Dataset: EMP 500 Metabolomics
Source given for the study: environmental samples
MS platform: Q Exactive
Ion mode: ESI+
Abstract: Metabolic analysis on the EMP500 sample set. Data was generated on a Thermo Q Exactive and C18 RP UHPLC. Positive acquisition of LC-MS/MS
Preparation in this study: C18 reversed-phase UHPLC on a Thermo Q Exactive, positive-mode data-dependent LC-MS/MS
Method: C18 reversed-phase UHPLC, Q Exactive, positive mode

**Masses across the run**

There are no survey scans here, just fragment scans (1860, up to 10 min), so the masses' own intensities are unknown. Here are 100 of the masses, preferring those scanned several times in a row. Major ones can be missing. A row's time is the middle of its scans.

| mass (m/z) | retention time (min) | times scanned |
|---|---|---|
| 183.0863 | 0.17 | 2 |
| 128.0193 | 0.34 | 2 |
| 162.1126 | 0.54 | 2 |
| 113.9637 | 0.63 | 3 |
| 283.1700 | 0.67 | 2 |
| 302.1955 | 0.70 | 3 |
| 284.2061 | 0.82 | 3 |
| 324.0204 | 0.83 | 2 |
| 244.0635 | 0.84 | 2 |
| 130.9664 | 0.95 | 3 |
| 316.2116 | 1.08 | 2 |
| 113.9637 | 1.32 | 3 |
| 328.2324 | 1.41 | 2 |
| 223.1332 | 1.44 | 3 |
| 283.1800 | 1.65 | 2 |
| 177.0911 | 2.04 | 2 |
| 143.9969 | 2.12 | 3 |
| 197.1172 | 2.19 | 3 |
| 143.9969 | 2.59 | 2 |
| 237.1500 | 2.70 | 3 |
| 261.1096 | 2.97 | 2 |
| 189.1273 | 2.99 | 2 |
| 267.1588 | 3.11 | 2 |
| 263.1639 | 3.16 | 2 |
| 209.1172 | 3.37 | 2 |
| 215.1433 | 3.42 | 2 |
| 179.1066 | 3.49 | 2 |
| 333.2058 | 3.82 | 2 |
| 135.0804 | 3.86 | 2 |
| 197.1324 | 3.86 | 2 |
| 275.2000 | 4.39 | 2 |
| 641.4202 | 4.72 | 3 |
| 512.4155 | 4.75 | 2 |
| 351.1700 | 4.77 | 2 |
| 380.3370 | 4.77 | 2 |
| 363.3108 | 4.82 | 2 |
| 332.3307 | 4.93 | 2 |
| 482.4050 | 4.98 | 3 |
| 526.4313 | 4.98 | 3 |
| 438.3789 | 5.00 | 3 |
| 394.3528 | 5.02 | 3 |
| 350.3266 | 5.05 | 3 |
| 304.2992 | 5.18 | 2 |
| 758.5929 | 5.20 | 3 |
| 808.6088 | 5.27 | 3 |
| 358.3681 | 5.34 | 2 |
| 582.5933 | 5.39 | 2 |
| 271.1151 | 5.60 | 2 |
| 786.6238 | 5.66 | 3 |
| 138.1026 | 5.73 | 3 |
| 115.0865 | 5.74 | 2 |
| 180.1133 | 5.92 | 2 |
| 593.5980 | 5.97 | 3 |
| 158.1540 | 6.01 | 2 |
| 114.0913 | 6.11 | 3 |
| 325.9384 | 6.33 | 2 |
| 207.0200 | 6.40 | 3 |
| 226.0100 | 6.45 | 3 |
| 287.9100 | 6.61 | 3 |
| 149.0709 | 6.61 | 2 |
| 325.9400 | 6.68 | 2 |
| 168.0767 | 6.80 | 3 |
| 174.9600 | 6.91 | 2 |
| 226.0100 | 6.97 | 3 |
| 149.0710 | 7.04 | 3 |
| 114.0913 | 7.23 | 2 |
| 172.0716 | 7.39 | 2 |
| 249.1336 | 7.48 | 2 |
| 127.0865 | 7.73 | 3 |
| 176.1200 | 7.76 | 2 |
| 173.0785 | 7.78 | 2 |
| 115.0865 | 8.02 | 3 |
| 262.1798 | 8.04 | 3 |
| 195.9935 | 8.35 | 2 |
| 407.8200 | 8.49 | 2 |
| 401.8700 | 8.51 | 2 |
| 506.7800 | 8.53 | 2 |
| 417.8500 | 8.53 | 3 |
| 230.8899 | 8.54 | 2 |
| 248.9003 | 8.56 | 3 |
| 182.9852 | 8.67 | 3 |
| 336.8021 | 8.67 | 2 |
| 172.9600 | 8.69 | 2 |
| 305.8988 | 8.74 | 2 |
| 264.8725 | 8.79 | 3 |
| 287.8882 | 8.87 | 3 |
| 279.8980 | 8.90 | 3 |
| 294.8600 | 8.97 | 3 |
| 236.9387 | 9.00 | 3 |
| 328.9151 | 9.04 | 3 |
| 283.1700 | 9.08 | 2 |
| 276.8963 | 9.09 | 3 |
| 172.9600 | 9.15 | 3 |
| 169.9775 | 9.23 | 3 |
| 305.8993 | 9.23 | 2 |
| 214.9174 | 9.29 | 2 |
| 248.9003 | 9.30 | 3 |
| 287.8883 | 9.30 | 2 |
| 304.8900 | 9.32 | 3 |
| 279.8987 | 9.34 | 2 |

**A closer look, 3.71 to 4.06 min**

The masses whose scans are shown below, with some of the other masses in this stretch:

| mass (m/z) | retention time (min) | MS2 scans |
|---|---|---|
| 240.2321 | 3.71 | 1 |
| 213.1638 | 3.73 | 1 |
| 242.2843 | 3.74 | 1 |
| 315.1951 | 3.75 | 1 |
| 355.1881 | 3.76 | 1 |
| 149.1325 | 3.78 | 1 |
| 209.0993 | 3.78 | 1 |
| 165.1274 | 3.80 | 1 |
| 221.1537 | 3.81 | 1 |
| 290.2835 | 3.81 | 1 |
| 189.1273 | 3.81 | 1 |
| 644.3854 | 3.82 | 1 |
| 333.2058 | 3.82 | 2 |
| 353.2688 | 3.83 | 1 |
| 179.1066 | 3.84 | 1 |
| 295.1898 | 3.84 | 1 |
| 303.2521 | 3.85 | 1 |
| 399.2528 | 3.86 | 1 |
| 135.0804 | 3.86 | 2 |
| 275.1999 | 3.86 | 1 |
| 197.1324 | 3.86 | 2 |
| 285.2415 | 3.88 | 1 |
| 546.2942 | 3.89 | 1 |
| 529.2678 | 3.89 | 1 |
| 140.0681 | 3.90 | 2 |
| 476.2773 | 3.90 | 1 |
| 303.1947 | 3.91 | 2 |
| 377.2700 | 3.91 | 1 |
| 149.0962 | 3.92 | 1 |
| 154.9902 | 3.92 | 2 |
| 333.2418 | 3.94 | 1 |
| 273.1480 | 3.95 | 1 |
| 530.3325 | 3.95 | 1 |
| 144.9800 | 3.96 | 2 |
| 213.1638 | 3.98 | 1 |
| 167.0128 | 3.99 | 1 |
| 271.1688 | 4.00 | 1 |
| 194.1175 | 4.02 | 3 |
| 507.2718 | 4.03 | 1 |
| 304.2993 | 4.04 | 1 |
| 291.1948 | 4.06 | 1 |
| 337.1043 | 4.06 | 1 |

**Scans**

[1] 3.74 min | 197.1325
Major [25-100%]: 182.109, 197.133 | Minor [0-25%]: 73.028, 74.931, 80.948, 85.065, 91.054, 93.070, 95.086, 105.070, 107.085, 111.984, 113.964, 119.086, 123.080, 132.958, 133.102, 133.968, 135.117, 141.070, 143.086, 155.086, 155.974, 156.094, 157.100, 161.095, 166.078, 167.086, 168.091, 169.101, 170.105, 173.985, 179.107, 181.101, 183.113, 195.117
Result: Ion formula C15H17+; adduct and structure open.
Peak assignments: 95.086 C7H11+; 105.070 C8H9+; 107.085 C8H11+; 119.086 C9H11+; 143.086 C11H11+; 155.086 C12H11+; 156.094 C12H12+•; 167.086 C13H11+; 169.101 C13H13+; 181.101 C14H13+; 182.109 C14H14+•; 197.133 C15H17+ precursor

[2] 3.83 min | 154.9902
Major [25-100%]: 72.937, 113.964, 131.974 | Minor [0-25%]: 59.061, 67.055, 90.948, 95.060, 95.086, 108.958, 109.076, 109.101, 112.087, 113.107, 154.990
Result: Likely inorganic or metal-containing ion.

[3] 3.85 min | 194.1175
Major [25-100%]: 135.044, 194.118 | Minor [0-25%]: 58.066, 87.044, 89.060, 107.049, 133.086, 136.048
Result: Likely formula C11H16NO2 ([M]+, ion C11H16NO2+).
Possible structures for C11H16NO2 [M]+ (probability): (4-carboxyphenyl)methyl-trimethylazanium, C[N+](C)(C)Cc1ccc(C(=O)O)cc1 (57%); (3-carboxyphenyl)methyl-trimethylazanium, C[N+](C)(C)Cc1cccc(C(=O)O)c1 (6%); other (37%)
Peak assignments: 58.066 C3H8N+; 107.049 C7H7O+; 135.044 C8H7O2+; 194.118 C11H16NO2+ precursor

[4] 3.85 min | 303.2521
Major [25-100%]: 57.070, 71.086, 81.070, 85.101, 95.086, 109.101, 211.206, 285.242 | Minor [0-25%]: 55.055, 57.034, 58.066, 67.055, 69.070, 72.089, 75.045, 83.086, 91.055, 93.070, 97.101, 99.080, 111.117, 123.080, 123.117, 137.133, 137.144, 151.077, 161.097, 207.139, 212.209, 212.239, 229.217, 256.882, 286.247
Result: [M+H]+ of MG 14:0, C17H34O4; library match, given at the level the spectrum supports.
Peak assignments: 55.055 C4H7+; 57.034 C3H5O+; 57.070 C4H9+; 67.055 C5H7+; 69.070 C5H9+; 71.086 C5H11+; 75.045 C3H7O2+; 81.070 C6H9+; 83.086 C6H11+; 85.101 C6H13+; 95.086 C7H11+; 97.101 C7H13+; 109.101 C8H13+; 111.117 C8H15+; 123.117 C9H15+; 137.133 C10H17+; 211.206 C14H27O+; 229.217 C14H29O2+; 285.242 C17H33O3+

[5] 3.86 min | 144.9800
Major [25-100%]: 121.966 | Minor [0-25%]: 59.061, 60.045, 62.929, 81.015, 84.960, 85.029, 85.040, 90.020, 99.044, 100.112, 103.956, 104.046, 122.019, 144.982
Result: No confident match or formula.

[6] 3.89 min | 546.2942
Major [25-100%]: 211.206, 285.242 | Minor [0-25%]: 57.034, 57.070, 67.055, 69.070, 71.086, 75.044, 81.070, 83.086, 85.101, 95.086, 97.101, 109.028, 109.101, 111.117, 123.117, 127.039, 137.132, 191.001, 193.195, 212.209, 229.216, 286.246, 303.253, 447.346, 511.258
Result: A weak lead: SQMG 14:0, C23H44O11S, [M+NH4]+.
Peak assignments: 57.070 C4H9+; 69.070 C5H9+; 71.086 C5H11+; 81.070 C6H9+; 83.086 C6H11+; 85.101 C6H13+; 95.086 C7H11+; 97.101 C7H13+; 109.101 C8H13+; 111.117 C8H15+; 123.117 C9H15+; 211.206 C14H27O+; 229.216 C14H29O2+; 285.242 C17H33O3+; 303.253 C17H35O4+

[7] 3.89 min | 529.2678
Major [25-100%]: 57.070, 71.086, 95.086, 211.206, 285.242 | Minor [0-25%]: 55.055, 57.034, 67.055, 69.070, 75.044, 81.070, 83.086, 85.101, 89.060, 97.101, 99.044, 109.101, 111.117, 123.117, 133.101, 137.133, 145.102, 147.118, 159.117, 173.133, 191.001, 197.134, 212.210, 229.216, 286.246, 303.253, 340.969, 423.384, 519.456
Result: Comes out with scan 6, and the two masses fit one molecule, C23H44O11S, as [M+NH4]+ there and [M+H]+ here. A weak lead: SQMG 14:0, C23H44O11S, [M+H]+.
Peak assignments: 57.070 C4H9+; 67.055 C5H7+; 69.070 C5H9+; 71.086 C5H11+; 81.070 C6H9+; 83.086 C6H11+; 85.101 C6H13+; 95.086 C7H11+; 97.101 C7H13+; 109.101 C8H13+; 111.117 C8H15+; 123.117 C9H15+; 137.133 C10H17+; 211.206 C14H27O+; 229.216 C14H29O2+; 285.242 C17H33O3+

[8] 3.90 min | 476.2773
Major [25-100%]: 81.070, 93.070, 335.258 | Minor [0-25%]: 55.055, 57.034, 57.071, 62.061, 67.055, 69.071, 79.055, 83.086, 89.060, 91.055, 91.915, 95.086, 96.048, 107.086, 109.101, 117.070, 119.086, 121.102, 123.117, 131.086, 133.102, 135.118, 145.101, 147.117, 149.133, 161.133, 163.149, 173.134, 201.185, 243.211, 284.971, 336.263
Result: lysophosphatidylethanolamine; LPE 18:3; C23H42NO7P; [M+H]+. The chain is known only by its carbons and double bonds.
Peak assignments: 67.055 C5H7+; 69.071 C5H9+; 79.055 C6H7+; 81.070 C6H9+; 91.055 C7H7+; 93.070 C7H9+; 95.086 C7H11+; 107.086 C8H11+; 109.101 C8H13+; 119.086 C9H11+; 121.102 C9H13+; 123.117 C9H15+; 131.086 C10H11+; 163.149 C12H19+; 243.211 C18H27+; 335.258 C21H35O3+

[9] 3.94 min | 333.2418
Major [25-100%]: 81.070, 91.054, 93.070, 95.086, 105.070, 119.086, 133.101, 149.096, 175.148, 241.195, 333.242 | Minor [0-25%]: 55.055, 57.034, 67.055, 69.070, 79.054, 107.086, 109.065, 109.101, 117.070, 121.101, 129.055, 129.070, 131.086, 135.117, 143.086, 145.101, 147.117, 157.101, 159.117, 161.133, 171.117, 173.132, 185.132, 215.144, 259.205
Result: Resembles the [M+H]+ spectrum of *OCC1CO1 with * = one 20:4 acyl chain (m/z 361.2737); the precursor differs by -C2H4. That gives C21H32O3 ([M+H]+). Likely change: C2H4 fewer (chain two carbons shorter). The scaffold is a hypothesis.
Peak assignments: 55.055 C4H7+; 57.034 C3H5O+; 67.055 C5H7+; 79.054 C6H7+; 81.070 C6H9+; 91.054 C7H7+; 93.070 C7H9+; 95.086 C7H11+; 105.070 C8H9+; 107.086 C8H11+; 109.065 C7H9O+; 109.101 C8H13+; 117.070 C9H9+; 119.086 C9H11+; 121.101 C9H13+; 129.055 C6H9O3+; 129.070 C10H9+; 131.086 C10H11+; 133.101 C10H13+; 135.117 C10H15+; 143.086 C11H11+; 145.101 C11H13+; 147.117 C11H15+; 149.096 C10H13O+; 157.101 C12H13+; 159.117 C12H15+; 161.133 C12H17+; 171.117 C13H15+; 175.148 C13H19+; 185.132 C14H17+; 241.195 C18H25+; 333.242 C21H33O3+ precursor

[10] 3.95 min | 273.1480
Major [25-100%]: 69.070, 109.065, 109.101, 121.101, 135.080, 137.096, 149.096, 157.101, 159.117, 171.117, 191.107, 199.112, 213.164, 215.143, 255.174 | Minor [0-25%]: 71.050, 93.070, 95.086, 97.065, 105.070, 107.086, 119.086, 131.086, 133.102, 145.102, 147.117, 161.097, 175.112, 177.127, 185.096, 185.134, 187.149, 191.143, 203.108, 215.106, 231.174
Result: Ion formula probably C17H21O3+. Possibly formed in the source.
Peak assignments: 69.070 C5H9+; 71.050 C4H7O+; 93.070 C7H9+; 95.086 C7H11+; 97.065 C6H9O+; 105.070 C8H9+; 107.086 C8H11+; 109.065 C7H9O+; 109.101 C8H13+; 119.086 C9H11+; 121.101 C9H13+; 131.086 C10H11+; 133.102 C10H13+; 135.080 C9H11O+; 137.096 C9H13O+; 145.102 C11H13+; 147.117 C11H15+; 149.096 C10H13O+; 157.101 C12H13+; 159.117 C12H15+; 161.097 C11H13O+; 171.117 C13H15+; 175.112 C12H15O+; 177.127 C12H17O+; 185.096 C13H13O+; 187.149 C14H19+; 191.107 C12H15O2+; 191.143 C13H19O+; 199.112 C14H15O+; 203.108 C13H15O2+; 215.106 C14H15O2+; 215.143 C15H19O+

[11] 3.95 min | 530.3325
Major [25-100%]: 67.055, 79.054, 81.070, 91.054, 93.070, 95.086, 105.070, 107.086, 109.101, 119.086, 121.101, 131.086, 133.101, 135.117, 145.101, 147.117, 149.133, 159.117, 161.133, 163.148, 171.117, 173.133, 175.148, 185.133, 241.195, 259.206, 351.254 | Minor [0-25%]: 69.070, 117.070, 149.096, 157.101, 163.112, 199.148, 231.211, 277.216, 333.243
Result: Likely formula C27H44O9 ([M+NH4]+, ion C27H48NO9+).
Peak assignments: 67.055 C5H7+; 69.070 C5H9+; 79.054 C6H7+; 81.070 C6H9+; 91.054 C7H7+; 93.070 C7H9+; 95.086 C7H11+; 105.070 C8H9+; 107.086 C8H11+; 109.101 C8H13+; 117.070 C9H9+; 119.086 C9H11+; 121.101 C9H13+; 131.086 C10H11+; 133.101 C10H13+; 135.117 C10H15+; 145.101 C11H13+; 147.117 C11H15+; 149.096 C10H13O+; 149.133 C11H17+; 157.101 C12H13+; 159.117 C12H15+; 161.133 C12H17+; 163.112 C11H15O+; 163.148 C12H19+; 171.117 C13H15+; 173.133 C13H17+; 175.148 C13H19+; 185.133 C14H17+; 199.148 C15H19+; 231.211 C17H27+; 241.195 C18H25+; 259.206 C18H27O+; 277.216 C18H29O2+; 333.243 C21H33O3+; 351.254 C21H35O4+

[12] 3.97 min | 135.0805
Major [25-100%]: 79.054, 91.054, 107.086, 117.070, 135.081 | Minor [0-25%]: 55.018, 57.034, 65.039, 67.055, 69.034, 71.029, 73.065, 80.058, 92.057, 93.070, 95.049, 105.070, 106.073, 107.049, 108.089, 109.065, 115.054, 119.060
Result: Ion formula C9H11O+; adduct and structure open.
Peak assignments: 55.018 C3H3O+; 69.034 C4H5O+; 79.054 C6H7+; 91.054 C7H7+; 93.070 C7H9+; 95.049 C6H7O+; 105.070 C8H9+; 107.049 C7H7O+; 107.086 C8H11+; 109.065 C7H9O+; 117.070 C9H9+; 135.081 C9H11O+ precursor

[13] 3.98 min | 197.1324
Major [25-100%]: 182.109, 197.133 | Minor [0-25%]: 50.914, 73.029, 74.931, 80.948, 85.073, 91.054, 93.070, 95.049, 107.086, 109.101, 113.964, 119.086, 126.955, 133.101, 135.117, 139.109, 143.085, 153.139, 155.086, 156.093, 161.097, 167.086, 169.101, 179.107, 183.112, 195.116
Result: Ion formula C15H17+; adduct and structure open.
Peak assignments: 107.086 C8H11+; 119.086 C9H11+; 133.101 C10H13+; 155.086 C12H11+; 156.093 C12H12+•; 167.086 C13H11+; 169.101 C13H13+; 182.109 C14H14+•; 197.133 C15H17+ precursor

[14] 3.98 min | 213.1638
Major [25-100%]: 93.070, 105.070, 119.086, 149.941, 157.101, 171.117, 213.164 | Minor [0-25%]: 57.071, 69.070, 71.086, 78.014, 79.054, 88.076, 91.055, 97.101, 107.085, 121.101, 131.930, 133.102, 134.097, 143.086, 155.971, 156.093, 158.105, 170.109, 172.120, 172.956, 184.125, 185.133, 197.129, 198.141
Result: Ion formula C16H21+; adduct and structure open.
Peak assignments: 57.071 C4H9+; 69.070 C5H9+; 71.086 C5H11+; 79.054 C6H7+; 91.055 C7H7+; 93.070 C7H9+; 97.101 C7H13+; 105.070 C8H9+; 107.085 C8H11+; 119.086 C9H11+; 121.101 C9H13+; 133.102 C10H13+; 143.086 C11H11+; 156.093 C12H12+•; 157.101 C12H13+; 170.109 C13H14+•; 171.117 C13H15+; 185.133 C14H17+; 213.164 C16H21+ precursor

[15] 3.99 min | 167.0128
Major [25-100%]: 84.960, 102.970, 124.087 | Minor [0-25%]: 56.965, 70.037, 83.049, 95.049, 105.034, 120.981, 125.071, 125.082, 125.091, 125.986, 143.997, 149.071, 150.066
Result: Reads as calcium adduct ion (CaC5H7N2O2+).

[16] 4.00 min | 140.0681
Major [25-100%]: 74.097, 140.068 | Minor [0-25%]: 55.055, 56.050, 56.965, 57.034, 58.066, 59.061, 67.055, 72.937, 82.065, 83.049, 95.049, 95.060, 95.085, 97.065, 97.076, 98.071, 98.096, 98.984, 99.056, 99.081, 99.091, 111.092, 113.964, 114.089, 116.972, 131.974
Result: By mass alone: 99.056 C4H7N2O+, 98.071 C4H8N3+, 58.066 C3H8N+.

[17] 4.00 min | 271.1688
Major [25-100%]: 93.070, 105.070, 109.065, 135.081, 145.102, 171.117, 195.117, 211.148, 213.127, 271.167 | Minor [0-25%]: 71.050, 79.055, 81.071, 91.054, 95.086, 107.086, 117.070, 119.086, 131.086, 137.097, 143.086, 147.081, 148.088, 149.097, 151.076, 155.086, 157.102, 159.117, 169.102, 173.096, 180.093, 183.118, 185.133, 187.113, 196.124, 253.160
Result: Ion formula C18H23O2+; adduct and structure open.
Peak assignments: 71.050 C4H7O+; 79.055 C6H7+; 81.071 C6H9+; 91.054 C7H7+; 93.070 C7H9+; 95.086 C7H11+; 105.070 C8H9+; 107.086 C8H11+; 109.065 C7H9O+; 117.070 C9H9+; 119.086 C9H11+; 131.086 C10H11+; 135.081 C9H11O+; 137.097 C9H13O+; 143.086 C11H11+; 145.102 C11H13+; 147.081 C10H11O+; 149.097 C10H13O+; 151.076 C9H11O2+; 155.086 C12H11+; 157.102 C12H13+; 159.117 C12H15+; 169.102 C13H13+; 171.117 C13H15+; 173.096 C12H13O+; 183.118 C14H15+; 185.133 C14H17+; 187.113 C13H15O+; 195.117 C15H15+; 211.148 C16H19+; 213.127 C15H17O+; 253.160 C18H21O+; 271.167 C18H23O2+ precursor

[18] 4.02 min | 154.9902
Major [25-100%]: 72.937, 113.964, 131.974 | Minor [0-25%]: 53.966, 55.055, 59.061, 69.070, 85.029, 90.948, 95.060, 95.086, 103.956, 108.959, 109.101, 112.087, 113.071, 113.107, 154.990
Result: Likely inorganic or metal-containing ion.

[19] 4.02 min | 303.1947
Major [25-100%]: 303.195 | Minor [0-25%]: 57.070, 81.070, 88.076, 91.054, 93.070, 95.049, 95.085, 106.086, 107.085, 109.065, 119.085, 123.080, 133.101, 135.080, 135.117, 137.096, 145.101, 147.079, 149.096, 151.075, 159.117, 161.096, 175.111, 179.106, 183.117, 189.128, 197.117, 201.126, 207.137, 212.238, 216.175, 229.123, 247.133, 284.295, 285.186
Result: Ion formula C19H27O3+; adduct and structure open.
Peak assignments: 57.070 C4H9+; 81.070 C6H9+; 91.054 C7H7+; 93.070 C7H9+; 95.049 C6H7O+; 95.085 C7H11+; 107.085 C8H11+; 109.065 C7H9O+; 119.085 C9H11+; 123.080 C8H11O+; 133.101 C10H13+; 135.080 C9H11O+; 135.117 C10H15+; 137.096 C9H13O+; 145.101 C11H13+; 149.096 C10H13O+; 151.075 C9H11O2+; 159.117 C12H15+; 161.096 C11H13O+; 175.111 C12H15O+; 179.106 C11H15O2+; 183.117 C14H15+; 189.128 C13H17O+; 197.117 C11H17O3+; 207.137 C13H19O2+; 229.123 C15H17O2+; 247.133 C15H19O3+; 285.186 C19H25O2+; 303.195 C19H27O3+ precursor

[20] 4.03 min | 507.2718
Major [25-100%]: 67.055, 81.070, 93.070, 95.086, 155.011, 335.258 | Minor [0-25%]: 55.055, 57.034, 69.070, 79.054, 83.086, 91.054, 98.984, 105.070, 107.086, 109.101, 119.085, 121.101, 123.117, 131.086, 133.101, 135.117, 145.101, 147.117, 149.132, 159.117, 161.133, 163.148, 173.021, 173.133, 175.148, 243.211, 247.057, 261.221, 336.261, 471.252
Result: Lipid LPG 18:3 (C24H43O9P, [M+H]+); chains and positions are not fixed.
Peak assignments: 55.055 C4H7+; 57.034 C3H5O+; 67.055 C5H7+; 69.070 C5H9+; 79.054 C6H7+; 81.070 C6H9+; 83.086 C6H11+; 91.054 C7H7+; 93.070 C7H9+; 95.086 C7H11+; 98.984 H4O4P+; 105.070 C8H9+; 107.086 C8H11+; 109.101 C8H13+; 119.085 C9H11+; 121.101 C9H13+; 123.117 C9H15+; 131.086 C10H11+; 133.101 C10H13+; 135.117 C10H15+; 145.101 C11H13+; 147.117 C11H15+; 149.132 C11H17+; 155.011 C3H8O5P+; 159.117 C12H15+; 161.133 C12H17+; 163.148 C12H19+; 173.021 C3H10O6P+; 173.133 C13H17+; 175.148 C13H19+; 243.211 C18H27+; 247.057 C6H16O8P+; 261.221 C18H29O+; 335.258 C21H35O3+; 471.252 C24H40O7P+

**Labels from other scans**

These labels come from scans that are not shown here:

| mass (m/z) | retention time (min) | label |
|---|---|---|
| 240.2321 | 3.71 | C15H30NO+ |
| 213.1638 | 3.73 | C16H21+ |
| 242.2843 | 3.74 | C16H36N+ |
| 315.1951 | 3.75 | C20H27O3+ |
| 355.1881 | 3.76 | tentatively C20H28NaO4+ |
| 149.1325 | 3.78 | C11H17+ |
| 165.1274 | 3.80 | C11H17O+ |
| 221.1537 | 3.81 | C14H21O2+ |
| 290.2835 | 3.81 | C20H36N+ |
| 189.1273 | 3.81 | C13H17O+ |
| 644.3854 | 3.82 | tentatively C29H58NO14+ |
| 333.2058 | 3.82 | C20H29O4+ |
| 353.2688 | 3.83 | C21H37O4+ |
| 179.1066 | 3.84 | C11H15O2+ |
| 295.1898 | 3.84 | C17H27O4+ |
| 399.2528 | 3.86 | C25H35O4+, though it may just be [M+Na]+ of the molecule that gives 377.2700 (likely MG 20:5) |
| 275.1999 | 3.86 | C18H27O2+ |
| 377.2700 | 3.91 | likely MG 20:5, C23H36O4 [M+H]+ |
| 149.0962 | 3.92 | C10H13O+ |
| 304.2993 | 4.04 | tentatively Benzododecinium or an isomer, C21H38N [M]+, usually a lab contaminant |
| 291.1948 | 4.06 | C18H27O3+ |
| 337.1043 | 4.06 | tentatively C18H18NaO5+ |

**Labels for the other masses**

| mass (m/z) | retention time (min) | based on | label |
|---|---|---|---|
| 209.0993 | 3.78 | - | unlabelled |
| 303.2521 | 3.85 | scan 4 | putatively MG 14:0, C17H34O4 [M+H]+ |
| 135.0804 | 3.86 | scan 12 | C9H11O+ |
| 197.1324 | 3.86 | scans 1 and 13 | C15H17+ |
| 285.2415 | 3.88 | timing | probably [M+H-H2O]+ of the molecule that gives 303.2521 (putatively MG 14:0) |
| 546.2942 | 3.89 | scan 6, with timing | probably [M+NH4]+ of the molecule that gives 529.2678 (tentatively SQMG 14:0) |
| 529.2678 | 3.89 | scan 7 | tentatively SQMG 14:0, C23H44O11S [M+H]+ |
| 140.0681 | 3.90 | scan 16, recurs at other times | unlabelled (perhaps background, or a peak's tail) |
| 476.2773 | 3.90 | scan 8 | LPE 18:3, C23H42NO7P [M+H]+ |
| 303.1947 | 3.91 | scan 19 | C19H27O3+ |
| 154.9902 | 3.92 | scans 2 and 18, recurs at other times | probably an inorganic or metal-containing ion (perhaps background, or a peak's tail) |
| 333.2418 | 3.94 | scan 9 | probably C21H32O3 [M+H]+ |
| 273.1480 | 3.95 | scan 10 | tentatively C17H21O3+ |
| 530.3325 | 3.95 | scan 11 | probably C27H44O9 [M+NH4]+ |
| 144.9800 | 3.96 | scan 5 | unlabelled |
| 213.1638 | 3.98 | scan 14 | C16H21+ |
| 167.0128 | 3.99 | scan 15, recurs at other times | probably a calcium adduct ion (perhaps background, or a peak's tail) |
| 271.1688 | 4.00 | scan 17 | C18H23O2+ |
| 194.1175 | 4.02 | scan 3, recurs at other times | probably C11H16NO2 [M]+ (perhaps background, or a peak's tail) |
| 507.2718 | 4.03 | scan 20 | LPG 18:3, C24H43O9P [M+H]+ |

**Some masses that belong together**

- At 3.85 min, 2 masses probably come from one molecule, putatively MG 14:0 (C17H34O4): 303.2521 [M+H]+ and 285.2415 [M+H-H2O]+.
- At 3.89 min, 2 masses probably come from one molecule, tentatively SQMG 14:0 (C23H44O11S): 529.2678 [M+H]+ and 546.2942 [M+NH4]+.